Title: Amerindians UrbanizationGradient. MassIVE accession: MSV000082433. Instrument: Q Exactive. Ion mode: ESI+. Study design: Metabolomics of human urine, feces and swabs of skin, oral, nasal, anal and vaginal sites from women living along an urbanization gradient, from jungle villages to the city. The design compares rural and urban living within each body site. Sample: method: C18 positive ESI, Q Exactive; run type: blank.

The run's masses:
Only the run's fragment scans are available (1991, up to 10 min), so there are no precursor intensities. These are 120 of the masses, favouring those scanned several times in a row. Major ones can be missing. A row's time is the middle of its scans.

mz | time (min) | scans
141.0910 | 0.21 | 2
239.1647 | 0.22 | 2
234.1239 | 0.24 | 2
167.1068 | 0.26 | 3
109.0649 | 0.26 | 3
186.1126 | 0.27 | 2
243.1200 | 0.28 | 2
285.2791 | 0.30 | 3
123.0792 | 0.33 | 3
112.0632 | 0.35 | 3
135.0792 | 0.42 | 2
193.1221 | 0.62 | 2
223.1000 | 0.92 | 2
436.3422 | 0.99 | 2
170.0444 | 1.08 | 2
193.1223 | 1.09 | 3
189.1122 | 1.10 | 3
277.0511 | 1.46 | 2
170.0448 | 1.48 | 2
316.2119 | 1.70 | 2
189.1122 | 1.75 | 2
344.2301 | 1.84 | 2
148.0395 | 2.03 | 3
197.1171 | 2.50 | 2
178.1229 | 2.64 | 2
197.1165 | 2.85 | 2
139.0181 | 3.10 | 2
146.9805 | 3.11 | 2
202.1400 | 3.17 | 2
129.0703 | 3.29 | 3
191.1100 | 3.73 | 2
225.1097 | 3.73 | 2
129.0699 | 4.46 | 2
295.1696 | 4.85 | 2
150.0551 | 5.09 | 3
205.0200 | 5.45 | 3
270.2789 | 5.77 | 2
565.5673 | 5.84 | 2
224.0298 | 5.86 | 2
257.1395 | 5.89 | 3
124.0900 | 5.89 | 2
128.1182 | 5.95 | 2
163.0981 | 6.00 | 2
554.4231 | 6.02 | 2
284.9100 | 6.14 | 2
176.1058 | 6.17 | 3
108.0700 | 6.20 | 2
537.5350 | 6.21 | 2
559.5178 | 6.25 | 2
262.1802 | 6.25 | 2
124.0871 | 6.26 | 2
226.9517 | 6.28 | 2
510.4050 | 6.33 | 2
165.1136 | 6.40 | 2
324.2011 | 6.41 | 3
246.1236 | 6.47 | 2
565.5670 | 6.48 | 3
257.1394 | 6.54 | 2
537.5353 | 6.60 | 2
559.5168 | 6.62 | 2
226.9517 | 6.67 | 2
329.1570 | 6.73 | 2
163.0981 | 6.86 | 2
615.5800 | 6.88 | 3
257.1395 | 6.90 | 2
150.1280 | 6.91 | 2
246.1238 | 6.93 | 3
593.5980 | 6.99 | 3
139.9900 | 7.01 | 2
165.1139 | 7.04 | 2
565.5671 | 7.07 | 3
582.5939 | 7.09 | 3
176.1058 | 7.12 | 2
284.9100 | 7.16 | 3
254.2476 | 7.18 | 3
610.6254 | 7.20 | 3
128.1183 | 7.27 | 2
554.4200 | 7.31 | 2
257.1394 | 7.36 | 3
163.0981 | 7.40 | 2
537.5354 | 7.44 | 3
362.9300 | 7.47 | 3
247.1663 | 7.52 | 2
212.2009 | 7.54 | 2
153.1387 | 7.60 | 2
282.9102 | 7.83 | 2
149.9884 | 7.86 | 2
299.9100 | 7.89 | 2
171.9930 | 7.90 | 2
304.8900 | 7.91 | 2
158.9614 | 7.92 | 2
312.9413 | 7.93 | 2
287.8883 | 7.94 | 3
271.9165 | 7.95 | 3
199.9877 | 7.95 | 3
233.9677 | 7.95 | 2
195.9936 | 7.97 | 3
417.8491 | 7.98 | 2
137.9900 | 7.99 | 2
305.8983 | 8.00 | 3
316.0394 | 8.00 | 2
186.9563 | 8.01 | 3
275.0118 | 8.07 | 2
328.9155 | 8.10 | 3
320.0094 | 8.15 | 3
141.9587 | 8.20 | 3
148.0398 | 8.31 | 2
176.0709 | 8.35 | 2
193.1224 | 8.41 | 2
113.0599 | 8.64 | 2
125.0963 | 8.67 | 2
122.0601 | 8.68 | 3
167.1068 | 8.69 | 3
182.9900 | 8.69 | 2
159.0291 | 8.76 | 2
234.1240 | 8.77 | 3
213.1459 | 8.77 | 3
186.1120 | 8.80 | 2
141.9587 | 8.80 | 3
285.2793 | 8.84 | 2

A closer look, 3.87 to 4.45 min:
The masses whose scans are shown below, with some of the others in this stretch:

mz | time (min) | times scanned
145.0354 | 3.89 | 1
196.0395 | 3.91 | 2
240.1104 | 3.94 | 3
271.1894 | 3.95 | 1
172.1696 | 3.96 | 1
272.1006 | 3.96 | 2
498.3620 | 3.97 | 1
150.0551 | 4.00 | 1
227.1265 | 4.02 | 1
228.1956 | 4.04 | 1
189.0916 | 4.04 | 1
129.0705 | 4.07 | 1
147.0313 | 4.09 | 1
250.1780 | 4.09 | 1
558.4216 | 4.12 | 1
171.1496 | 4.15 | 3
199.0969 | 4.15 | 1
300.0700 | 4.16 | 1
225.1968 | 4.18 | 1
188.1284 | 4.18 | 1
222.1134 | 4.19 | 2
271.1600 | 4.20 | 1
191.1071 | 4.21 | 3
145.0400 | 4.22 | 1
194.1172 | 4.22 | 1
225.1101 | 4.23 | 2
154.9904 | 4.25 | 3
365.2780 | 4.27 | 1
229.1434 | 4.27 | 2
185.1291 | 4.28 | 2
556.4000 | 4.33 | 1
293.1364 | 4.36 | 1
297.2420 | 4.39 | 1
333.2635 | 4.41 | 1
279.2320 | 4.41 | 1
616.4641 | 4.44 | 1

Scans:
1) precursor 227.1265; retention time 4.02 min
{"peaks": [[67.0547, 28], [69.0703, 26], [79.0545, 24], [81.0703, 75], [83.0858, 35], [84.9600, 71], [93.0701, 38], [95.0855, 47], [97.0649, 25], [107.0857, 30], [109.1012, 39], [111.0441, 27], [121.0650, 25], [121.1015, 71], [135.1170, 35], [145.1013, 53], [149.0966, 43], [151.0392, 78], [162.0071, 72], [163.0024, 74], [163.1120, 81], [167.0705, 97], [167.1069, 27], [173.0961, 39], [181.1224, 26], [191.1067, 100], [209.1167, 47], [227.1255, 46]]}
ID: Mass differences fit H2O to 209.1167. By mass alone: 163.1120 C11H15O+, 149.0966 C10H13O+, 135.1170 C10H15+, 121.1015 C9H13+, 121.0650 C8H9O+, 111.0441 C6H7O2+, 109.1012 C8H13+, 107.0857 C8H11+, 97.0649 C6H9O+, 95.0855 C7H11+, 93.0701 C7H9+, 83.0858 C6H11+, 81.0703 C6H9+, 79.0545 C6H7+, 69.0703 C5H9+, 67.0547 C5H7+.

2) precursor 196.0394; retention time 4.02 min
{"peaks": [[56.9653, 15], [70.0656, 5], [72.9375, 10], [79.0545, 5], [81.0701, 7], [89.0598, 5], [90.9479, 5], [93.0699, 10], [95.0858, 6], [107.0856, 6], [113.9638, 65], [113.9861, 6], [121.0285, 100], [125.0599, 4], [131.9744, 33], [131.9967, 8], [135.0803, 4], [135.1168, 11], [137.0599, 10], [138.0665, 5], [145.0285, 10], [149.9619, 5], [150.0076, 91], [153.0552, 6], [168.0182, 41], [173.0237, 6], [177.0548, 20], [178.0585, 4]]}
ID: Probably not a sample metabolite as such: calcium adduct ion, CaC6H10N3O2+.

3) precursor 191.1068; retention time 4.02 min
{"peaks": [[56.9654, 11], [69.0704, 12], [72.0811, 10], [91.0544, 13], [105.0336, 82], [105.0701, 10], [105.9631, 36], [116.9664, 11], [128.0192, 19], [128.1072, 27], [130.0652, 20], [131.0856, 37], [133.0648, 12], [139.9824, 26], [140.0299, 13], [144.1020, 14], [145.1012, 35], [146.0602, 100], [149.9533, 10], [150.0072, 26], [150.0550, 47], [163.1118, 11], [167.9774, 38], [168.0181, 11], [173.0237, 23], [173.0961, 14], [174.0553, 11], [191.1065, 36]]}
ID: Ion formula probably C12H15O2+. Much of the strong signal is not assigned to this ion.

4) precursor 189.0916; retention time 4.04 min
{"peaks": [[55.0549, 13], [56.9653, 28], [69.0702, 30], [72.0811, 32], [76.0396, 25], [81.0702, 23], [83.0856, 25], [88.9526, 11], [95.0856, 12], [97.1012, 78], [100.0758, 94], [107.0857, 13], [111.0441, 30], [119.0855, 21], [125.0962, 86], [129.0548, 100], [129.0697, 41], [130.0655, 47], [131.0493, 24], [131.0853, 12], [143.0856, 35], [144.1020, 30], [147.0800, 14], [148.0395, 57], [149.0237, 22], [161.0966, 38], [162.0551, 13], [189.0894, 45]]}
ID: Ion formula probably C12H13O2+. A better scan would help confirm this.

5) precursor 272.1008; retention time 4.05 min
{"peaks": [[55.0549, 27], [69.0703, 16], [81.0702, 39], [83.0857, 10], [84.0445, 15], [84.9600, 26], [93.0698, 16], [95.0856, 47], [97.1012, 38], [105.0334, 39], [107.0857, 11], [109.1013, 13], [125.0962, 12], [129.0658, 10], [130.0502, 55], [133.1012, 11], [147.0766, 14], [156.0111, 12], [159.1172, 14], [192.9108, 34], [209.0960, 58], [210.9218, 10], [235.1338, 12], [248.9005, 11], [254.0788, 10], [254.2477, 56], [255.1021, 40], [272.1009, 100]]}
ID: By mass alone: 147.0766 C5H11N2O3+, 130.0502 C5H8NO3+, 129.0658 C5H9N2O2+, 125.0962 C8H13O+, 109.1013 C8H13+, 107.0857 C8H11+, 97.1012 C7H13+, 95.0856 C7H11+, 93.0698 C7H9+, 84.0445 C4H6NO+, 83.0857 C6H11+, 81.0702 C6H9+, 69.0703 C5H9+, 55.0549 C4H7+.

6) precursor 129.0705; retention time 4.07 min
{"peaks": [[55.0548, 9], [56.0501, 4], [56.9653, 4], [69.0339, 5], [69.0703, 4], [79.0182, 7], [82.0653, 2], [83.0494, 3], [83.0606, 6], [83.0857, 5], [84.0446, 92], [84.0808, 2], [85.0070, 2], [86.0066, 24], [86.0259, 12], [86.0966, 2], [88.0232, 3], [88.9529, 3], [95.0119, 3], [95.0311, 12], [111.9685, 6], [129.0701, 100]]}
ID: Ion formula probably C10H9+. Much of the strong signal is not assigned to this ion.

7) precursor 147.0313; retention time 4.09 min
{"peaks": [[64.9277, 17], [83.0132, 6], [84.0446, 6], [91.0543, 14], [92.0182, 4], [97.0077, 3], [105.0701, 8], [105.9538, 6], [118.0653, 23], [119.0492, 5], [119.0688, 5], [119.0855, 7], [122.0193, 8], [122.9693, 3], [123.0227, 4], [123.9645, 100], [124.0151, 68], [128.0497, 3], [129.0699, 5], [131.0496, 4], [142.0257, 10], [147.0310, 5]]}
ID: By mass alone: 84.0446 C4H6NO+, 83.0132 C4H3O2+.

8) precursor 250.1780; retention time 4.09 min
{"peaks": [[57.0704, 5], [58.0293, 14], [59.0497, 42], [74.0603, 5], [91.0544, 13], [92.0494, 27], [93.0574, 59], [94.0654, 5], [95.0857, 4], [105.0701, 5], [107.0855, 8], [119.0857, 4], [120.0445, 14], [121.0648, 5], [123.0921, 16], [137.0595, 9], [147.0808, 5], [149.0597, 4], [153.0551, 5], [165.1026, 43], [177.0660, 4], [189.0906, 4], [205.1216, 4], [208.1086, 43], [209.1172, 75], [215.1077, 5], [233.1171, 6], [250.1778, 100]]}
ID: The ion is C13H25NNaO2+. This ion alone may not settle the call.

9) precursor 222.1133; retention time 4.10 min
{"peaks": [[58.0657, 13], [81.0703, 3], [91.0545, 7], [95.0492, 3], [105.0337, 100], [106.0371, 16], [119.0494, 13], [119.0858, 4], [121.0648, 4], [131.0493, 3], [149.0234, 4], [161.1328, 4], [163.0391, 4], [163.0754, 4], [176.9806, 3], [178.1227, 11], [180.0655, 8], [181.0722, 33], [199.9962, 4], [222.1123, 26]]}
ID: Ion formula probably C12H16NO3+. A better scan would help confirm this.
Ranked candidates for C12H16NO3 [M]+:
C[N+](C)(C)CC(=O)c1ccc(C(=O)O)cc1 (in silico), p=8%
C[N+](C)(C)C(C(=O)O)C(=O)c1ccccc1 (in silico), p=7%
not listed, p=85%
Peak formulas, by exact mass:
222.1123 = precursor
180.0655 = C9H10NO3+ loss of C3H6
178.1227 = C11H16NO+ loss of CO2
119.0494 = C8H7O+
105.0337 = C7H5O+
91.0545 = C7H7+
58.0657 = C3H8N+

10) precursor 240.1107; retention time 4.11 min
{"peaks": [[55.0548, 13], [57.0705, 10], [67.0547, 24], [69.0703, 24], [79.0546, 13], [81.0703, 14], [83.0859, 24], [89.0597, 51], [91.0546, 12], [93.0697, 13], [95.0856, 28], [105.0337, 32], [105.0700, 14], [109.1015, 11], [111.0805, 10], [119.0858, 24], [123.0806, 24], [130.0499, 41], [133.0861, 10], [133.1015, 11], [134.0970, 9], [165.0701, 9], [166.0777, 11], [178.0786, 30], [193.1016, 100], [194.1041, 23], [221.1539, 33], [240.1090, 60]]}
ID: By mass alone: 134.0970 C9H12N+, 133.1015 C10H13+, 133.0861 C6H13O3+, 123.0806 C8H11O+, 119.0858 C9H11+, 111.0805 C7H11O+, 109.1015 C8H13+, 105.0700 C8H9+, 95.0856 C7H11+, 93.0697 C7H9+, 91.0546 C7H7+, 89.0597 C4H9O2+, 83.0859 C6H11+, 81.0703 C6H9+, 79.0546 C6H7+, 69.0703 C5H9+, 67.0547 C5H7+, 57.0705 C4H9+, 55.0548 C4H7+.

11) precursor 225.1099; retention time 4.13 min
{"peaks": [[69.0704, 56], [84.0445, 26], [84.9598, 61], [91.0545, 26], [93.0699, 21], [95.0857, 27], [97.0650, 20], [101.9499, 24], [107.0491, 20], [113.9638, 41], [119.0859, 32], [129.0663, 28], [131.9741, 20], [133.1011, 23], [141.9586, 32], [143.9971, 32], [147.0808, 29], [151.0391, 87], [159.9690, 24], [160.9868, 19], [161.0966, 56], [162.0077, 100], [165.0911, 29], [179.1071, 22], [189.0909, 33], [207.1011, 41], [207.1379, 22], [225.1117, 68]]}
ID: Ion formula probably C12H17O4+.
Peak formulas, by exact mass:
225.1117 = precursor
207.1011 = C12H15O3+ loss of H2O
189.0909 = C12H13O2+ loss of 2 H2O
179.1071 = C11H15O2+ loss of CH2O2
165.0911 = C10H13O2+ loss of C2H4O2
161.0966 = C11H13O+ loss of CH2O2 + H2O
151.0391 = C8H7O3+ loss of C4H10O
147.0808 = C10H11O+ loss of C2H6O3
133.1011 = C10H13+ loss of C2H4O4
119.0859 = C9H11+
107.0491 = C7H7O+
97.0650 = C6H9O+
95.0857 = C7H11+
93.0699 = C7H9+
91.0545 = C7H7+
69.0704 = C5H9+

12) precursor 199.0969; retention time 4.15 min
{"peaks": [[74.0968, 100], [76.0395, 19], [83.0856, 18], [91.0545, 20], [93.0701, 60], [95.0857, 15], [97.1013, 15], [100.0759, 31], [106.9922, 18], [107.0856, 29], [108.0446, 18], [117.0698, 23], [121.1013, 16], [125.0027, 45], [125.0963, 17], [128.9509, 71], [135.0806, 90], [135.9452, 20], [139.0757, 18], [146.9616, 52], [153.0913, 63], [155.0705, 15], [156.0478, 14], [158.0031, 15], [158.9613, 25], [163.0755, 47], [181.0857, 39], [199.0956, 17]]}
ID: Likely formula C10H14O4 ([M+H]+, ion C10H15O4+).
Peak formulas, by exact mass:
199.0956 = precursor
181.0857 = C10H13O3+ loss of H2O
163.0755 = C10H11O2+ loss of 2 H2O
155.0705 = C8H11O3+ loss of C2H4O
153.0913 = C9H13O2+ loss of CH2O2
139.0757 = C8H11O2+ loss of C2H4O2
135.0806 = C9H11O+ loss of CH2O2 + H2O
125.0963 = C8H13O+ loss of C2H2O3
121.1013 = C9H13+ loss of CH2O4
117.0698 = C9H9+
107.0856 = C8H11+ loss of C2H4O4
97.1013 = C7H13+
95.0857 = C7H11+
93.0701 = C7H9+
91.0545 = C7H7+
83.0856 = C6H11+

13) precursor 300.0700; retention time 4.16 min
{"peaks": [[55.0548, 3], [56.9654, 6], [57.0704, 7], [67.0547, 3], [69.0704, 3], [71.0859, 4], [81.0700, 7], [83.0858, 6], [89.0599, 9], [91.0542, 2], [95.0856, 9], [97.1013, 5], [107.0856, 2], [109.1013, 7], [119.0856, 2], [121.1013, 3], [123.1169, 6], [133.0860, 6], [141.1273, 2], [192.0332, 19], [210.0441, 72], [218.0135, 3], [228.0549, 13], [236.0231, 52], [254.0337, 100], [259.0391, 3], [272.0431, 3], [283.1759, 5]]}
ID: By mass alone: 133.0860 C6H13O3+, 97.1013 C7H13+, 95.0856 C7H11+, 89.0599 C4H9O2+, 83.0858 C6H11+, 81.0700 C6H9+, 57.0704 C4H9+.

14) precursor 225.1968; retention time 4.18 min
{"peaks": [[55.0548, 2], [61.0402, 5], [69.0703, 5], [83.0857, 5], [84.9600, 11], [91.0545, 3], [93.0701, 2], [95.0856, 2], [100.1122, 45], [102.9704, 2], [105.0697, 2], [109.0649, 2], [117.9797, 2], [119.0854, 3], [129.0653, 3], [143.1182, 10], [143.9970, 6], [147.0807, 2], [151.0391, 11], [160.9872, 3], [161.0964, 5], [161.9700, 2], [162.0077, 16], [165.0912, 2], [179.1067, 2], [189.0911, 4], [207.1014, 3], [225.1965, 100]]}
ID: [M+H]+ of C13H24N2O; best candidate, uncertain: Dicyclohexylurea, O=C(NC1CCCCC1)NC1CCCCC1.
Ranked candidates for C13H24N2O [M+H]+:
Dicyclohexylurea, O=C(NC1CCCCC1)NC1CCCCC1, p=65%
not listed, p=35%
Peak formulas, by exact mass:
225.1965 = precursor
143.1182 = C7H15N2O+ loss of C6H10
119.0854 = C9H11+
109.0649 = C7H9O+
105.0697 = C8H9+
100.1122 = C6H14N+
95.0856 = C7H11+
93.0701 = C7H9+
91.0545 = C7H7+
83.0857 = C6H11+
69.0703 = C5H9+
55.0548 = C4H7+

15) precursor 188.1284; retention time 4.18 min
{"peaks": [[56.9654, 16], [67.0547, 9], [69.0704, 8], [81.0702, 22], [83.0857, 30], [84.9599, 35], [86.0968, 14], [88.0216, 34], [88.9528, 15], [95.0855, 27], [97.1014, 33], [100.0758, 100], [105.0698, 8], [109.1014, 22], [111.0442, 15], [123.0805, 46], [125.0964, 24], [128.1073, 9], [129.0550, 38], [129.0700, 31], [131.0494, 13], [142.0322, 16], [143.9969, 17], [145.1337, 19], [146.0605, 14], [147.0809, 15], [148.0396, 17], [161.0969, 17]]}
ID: Ion formula probably C9H18NO3+.
Peak formulas, by exact mass:
129.0550 = C6H9O3+ loss of C3H9N
128.1073 = C7H14NO+ loss of C2H4O2
125.0964 = C8H13O+ loss of CH5NO2
123.0805 = C8H11O+
111.0442 = C6H7O2+
109.1014 = C8H13+ loss of CH5NO3
105.0698 = C8H9+
100.0758 = C5H10NO+ loss of C4H8O2
97.1014 = C7H13+ loss of C2H5NO3
95.0855 = C7H11+ loss of C2H7NO3
86.0968 = C5H12N+
83.0857 = C6H11+
81.0702 = C6H9+
69.0704 = C5H9+
67.0547 = C5H7+

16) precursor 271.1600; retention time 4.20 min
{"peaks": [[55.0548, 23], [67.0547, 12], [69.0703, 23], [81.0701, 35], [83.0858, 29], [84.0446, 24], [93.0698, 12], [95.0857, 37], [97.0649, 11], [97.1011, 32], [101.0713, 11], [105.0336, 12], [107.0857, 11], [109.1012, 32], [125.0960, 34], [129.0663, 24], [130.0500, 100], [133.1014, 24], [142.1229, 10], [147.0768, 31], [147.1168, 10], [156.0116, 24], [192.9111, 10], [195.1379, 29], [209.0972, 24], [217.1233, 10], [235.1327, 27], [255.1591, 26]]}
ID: By mass alone: 142.1229 C8H16NO+, 101.0713 C4H9N2O+, 84.0446 C4H6NO+, 69.0703 C5H9+, 67.0547 C5H7+, 55.0548 C4H7+.

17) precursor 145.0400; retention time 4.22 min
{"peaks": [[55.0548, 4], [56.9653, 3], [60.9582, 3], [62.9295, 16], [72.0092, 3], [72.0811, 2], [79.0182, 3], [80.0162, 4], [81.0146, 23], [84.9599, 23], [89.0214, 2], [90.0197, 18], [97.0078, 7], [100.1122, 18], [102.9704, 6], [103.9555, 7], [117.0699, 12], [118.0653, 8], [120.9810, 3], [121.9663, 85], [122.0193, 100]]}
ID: Not annotated.

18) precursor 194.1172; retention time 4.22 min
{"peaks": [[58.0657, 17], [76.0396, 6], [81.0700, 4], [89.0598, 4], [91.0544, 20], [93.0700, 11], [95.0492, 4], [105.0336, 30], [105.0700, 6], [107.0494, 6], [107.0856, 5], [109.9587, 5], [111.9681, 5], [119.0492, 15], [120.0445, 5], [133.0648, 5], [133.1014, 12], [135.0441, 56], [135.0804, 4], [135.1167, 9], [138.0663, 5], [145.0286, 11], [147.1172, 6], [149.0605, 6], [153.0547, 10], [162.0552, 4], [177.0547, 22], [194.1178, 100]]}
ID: Ion formula probably C11H16NO2+.
Peak formulas, by exact mass:
194.1178 = precursor
149.0605 = C9H9O2+ loss of C2H7N
135.1167 = C10H15+ loss of CHNO2
135.0804 = C9H11O+ loss of C2H5NO
135.0441 = C8H7O2+ loss of C3H9N
133.1014 = C10H13+ loss of CH3NO2
133.0648 = C9H9O+ loss of C2H7NO
120.0445 = C7H6NO+ loss of C4H10O
119.0492 = C8H7O+ loss of C3H9NO
107.0856 = C8H11+ loss of C3H5NO2
107.0494 = C7H7O+ loss of C4H9NO
105.0700 = C8H9+ loss of C3H7NO2
105.0336 = C7H5O+ loss of C4H11NO
95.0492 = C6H7O+ loss of C5H9NO
93.0700 = C7H9+
91.0544 = C7H7+
81.0700 = C6H9+
76.0396 = C2H6NO2+
58.0657 = C3H8N+

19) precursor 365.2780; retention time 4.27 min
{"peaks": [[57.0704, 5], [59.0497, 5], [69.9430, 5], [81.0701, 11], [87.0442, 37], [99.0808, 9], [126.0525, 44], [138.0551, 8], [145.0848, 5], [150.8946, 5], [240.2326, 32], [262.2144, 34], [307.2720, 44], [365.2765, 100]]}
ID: Likely Lauramidopropyl betaine, CCCCCCCCCCCC(=O)NCCC[N+](C)(C)CC(=O)[O-] or a close isomer (C19H38N2O3, [M+Na]+). Likely class: Carboxylic acids and derivatives.
Peak formulas, by exact mass:
365.2765 = precursor
307.2720 = C17H36N2NaO+ loss of C2H2O2
262.2144 = C15H29NNaO+
240.2326 = C15H30NO+
138.0551 = C7H8NO2+
126.0525 = C4H9NNaO2+
99.0808 = C6H11O+
87.0442 = C4H7O2+
81.0701 = C6H9+
59.0497 = C3H7O+
57.0704 = C4H9+

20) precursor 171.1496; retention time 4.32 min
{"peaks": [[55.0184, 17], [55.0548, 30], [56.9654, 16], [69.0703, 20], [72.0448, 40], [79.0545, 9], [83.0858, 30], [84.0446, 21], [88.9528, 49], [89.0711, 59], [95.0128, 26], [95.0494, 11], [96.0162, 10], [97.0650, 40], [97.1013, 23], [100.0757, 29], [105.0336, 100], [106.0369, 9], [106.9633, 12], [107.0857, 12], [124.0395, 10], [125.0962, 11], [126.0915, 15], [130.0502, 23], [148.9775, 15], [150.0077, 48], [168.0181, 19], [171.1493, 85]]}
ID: Likely formula C9H18N2O ([M+H]+, ion C9H19N2O+). A better scan would help confirm this.
Peak formulas, by exact mass:
171.1493 = precursor
126.0915 = C7H12NO+ loss of C2H7N
125.0962 = C8H13O+ loss of CH6N2
107.0857 = C8H11+
100.0757 = C5H10NO+ loss of C4H9N
97.1013 = C7H13+ loss of C2H6N2O
97.0650 = C6H9O+ loss of C3H10N2
89.0711 = C3H9N2O+ loss of C6H10
84.0446 = C4H6NO+ loss of C5H13N
83.0858 = C6H11+ loss of C3H8N2O
79.0545 = C6H7+
72.0448 = C3H6NO+ loss of C6H13N
69.0703 = C5H9+
55.0548 = C4H7+
55.0184 = C3H3O+

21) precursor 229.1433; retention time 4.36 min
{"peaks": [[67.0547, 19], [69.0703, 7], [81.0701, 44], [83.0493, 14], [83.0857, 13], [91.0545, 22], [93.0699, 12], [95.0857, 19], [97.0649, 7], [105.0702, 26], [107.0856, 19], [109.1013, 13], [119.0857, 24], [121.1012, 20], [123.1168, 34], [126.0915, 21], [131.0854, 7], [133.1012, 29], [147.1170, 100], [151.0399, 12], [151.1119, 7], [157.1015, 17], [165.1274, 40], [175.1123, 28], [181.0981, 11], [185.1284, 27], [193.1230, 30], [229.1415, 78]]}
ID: Mass differences fit 2 H2O to 193.1230, 3 H2O to 175.1123, CH2O2 + H2O to 165.1274, C6H10O4 to 83.0857. By mass alone: 165.1274 C11H17O+, 151.1119 C10H15O+, 123.1168 C9H15+, 121.1012 C9H13+, 109.1013 C8H13+, 107.0856 C8H11+, 97.0649 C6H9O+, 95.0857 C7H11+, 93.0699 C7H9+, 83.0857 C6H11+, 83.0493 C5H7O+, 81.0701 C6H9+, 69.0703 C5H9+, 67.0547 C5H7+.

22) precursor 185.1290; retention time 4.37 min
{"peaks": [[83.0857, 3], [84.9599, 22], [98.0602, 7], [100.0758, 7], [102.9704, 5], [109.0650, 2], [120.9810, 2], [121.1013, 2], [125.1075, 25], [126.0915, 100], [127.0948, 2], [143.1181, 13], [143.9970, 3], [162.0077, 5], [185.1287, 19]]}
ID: Likely formula C9H16N2O2 ([M+H]+, ion C9H17N2O2+).
Ranked candidates for C9H16N2O2 [M+H]+:
N-[3-(2-oxopyrrolidin-1-yl)propyl]acetamide, CC(=O)NCCCN1CCCC1=O, p=34%
not listed, p=66%
Peak formulas, by exact mass:
185.1287 = precursor
143.1181 = C7H15N2O+ loss of C2H2O
126.0915 = C7H12NO+ loss of C2H5NO
125.1075 = C7H13N2+ loss of C2H4O2
100.0758 = C5H10NO+ loss of C4H7NO
98.0602 = C5H8NO+ loss of C4H9NO

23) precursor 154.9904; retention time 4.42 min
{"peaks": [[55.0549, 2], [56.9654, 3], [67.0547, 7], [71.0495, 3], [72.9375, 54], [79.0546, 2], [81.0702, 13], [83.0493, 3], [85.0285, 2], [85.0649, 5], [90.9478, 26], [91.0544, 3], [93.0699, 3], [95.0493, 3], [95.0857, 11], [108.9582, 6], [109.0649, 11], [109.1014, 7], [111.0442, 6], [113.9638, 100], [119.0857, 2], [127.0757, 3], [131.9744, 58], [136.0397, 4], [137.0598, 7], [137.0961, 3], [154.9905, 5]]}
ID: Likely inorganic or metal-containing ion.

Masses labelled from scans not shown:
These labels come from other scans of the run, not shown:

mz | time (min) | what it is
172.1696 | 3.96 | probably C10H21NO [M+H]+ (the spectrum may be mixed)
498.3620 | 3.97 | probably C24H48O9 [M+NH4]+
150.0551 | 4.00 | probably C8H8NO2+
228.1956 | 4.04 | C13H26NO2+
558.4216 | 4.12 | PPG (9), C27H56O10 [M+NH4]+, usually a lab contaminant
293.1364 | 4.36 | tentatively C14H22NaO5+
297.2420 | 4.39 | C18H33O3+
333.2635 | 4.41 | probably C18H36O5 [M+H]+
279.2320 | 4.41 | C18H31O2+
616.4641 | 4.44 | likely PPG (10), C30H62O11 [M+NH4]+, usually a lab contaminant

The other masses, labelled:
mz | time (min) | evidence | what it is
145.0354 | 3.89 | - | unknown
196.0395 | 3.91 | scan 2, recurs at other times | probably a calcium adduct ion (perhaps background, or a peak's tail)
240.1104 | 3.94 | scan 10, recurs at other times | unknown (perhaps background, or a peak's tail)
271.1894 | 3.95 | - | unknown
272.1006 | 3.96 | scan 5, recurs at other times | unknown (perhaps background, or a peak's tail)
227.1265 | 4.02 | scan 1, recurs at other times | unknown (perhaps background, or a peak's tail)
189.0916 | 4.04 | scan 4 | tentatively C12H13O2+
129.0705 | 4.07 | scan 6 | tentatively C10H9+ (the spectrum may be mixed)
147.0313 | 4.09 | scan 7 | unknown
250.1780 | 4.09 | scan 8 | probably C13H25NNaO2+
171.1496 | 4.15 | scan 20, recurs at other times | probably C9H18N2O [M+H]+ (perhaps background, or a peak's tail)
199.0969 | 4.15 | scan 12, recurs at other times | probably C10H14O4 [M+H]+ (perhaps background, or a peak's tail)
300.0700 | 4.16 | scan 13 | unknown
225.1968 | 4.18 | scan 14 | tentatively Dicyclohexylurea, C13H24N2O [M+H]+, usually a lab contaminant
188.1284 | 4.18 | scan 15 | tentatively C9H18NO3+
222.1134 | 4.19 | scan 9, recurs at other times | tentatively C12H16NO3+ (perhaps background, or a peak's tail)
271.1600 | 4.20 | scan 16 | unknown
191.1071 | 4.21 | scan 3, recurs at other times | tentatively C12H15O2+ (the spectrum may be mixed) (perhaps background, or a peak's tail)
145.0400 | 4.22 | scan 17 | unknown
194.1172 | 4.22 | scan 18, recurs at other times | tentatively C11H16NO2+ (perhaps background, or a peak's tail)
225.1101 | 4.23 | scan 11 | tentatively C12H17O4+
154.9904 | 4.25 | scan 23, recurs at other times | probably an inorganic or metal-containing ion (perhaps background, or a peak's tail)
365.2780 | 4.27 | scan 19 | likely Lauramidopropyl betaine or an isomer, C19H38N2O3 [M+Na]+, usually a lab contaminant
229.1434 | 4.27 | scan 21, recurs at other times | unknown (perhaps background, or a peak's tail)
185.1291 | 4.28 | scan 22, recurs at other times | probably C9H16N2O2 [M+H]+ (perhaps background, or a peak's tail)
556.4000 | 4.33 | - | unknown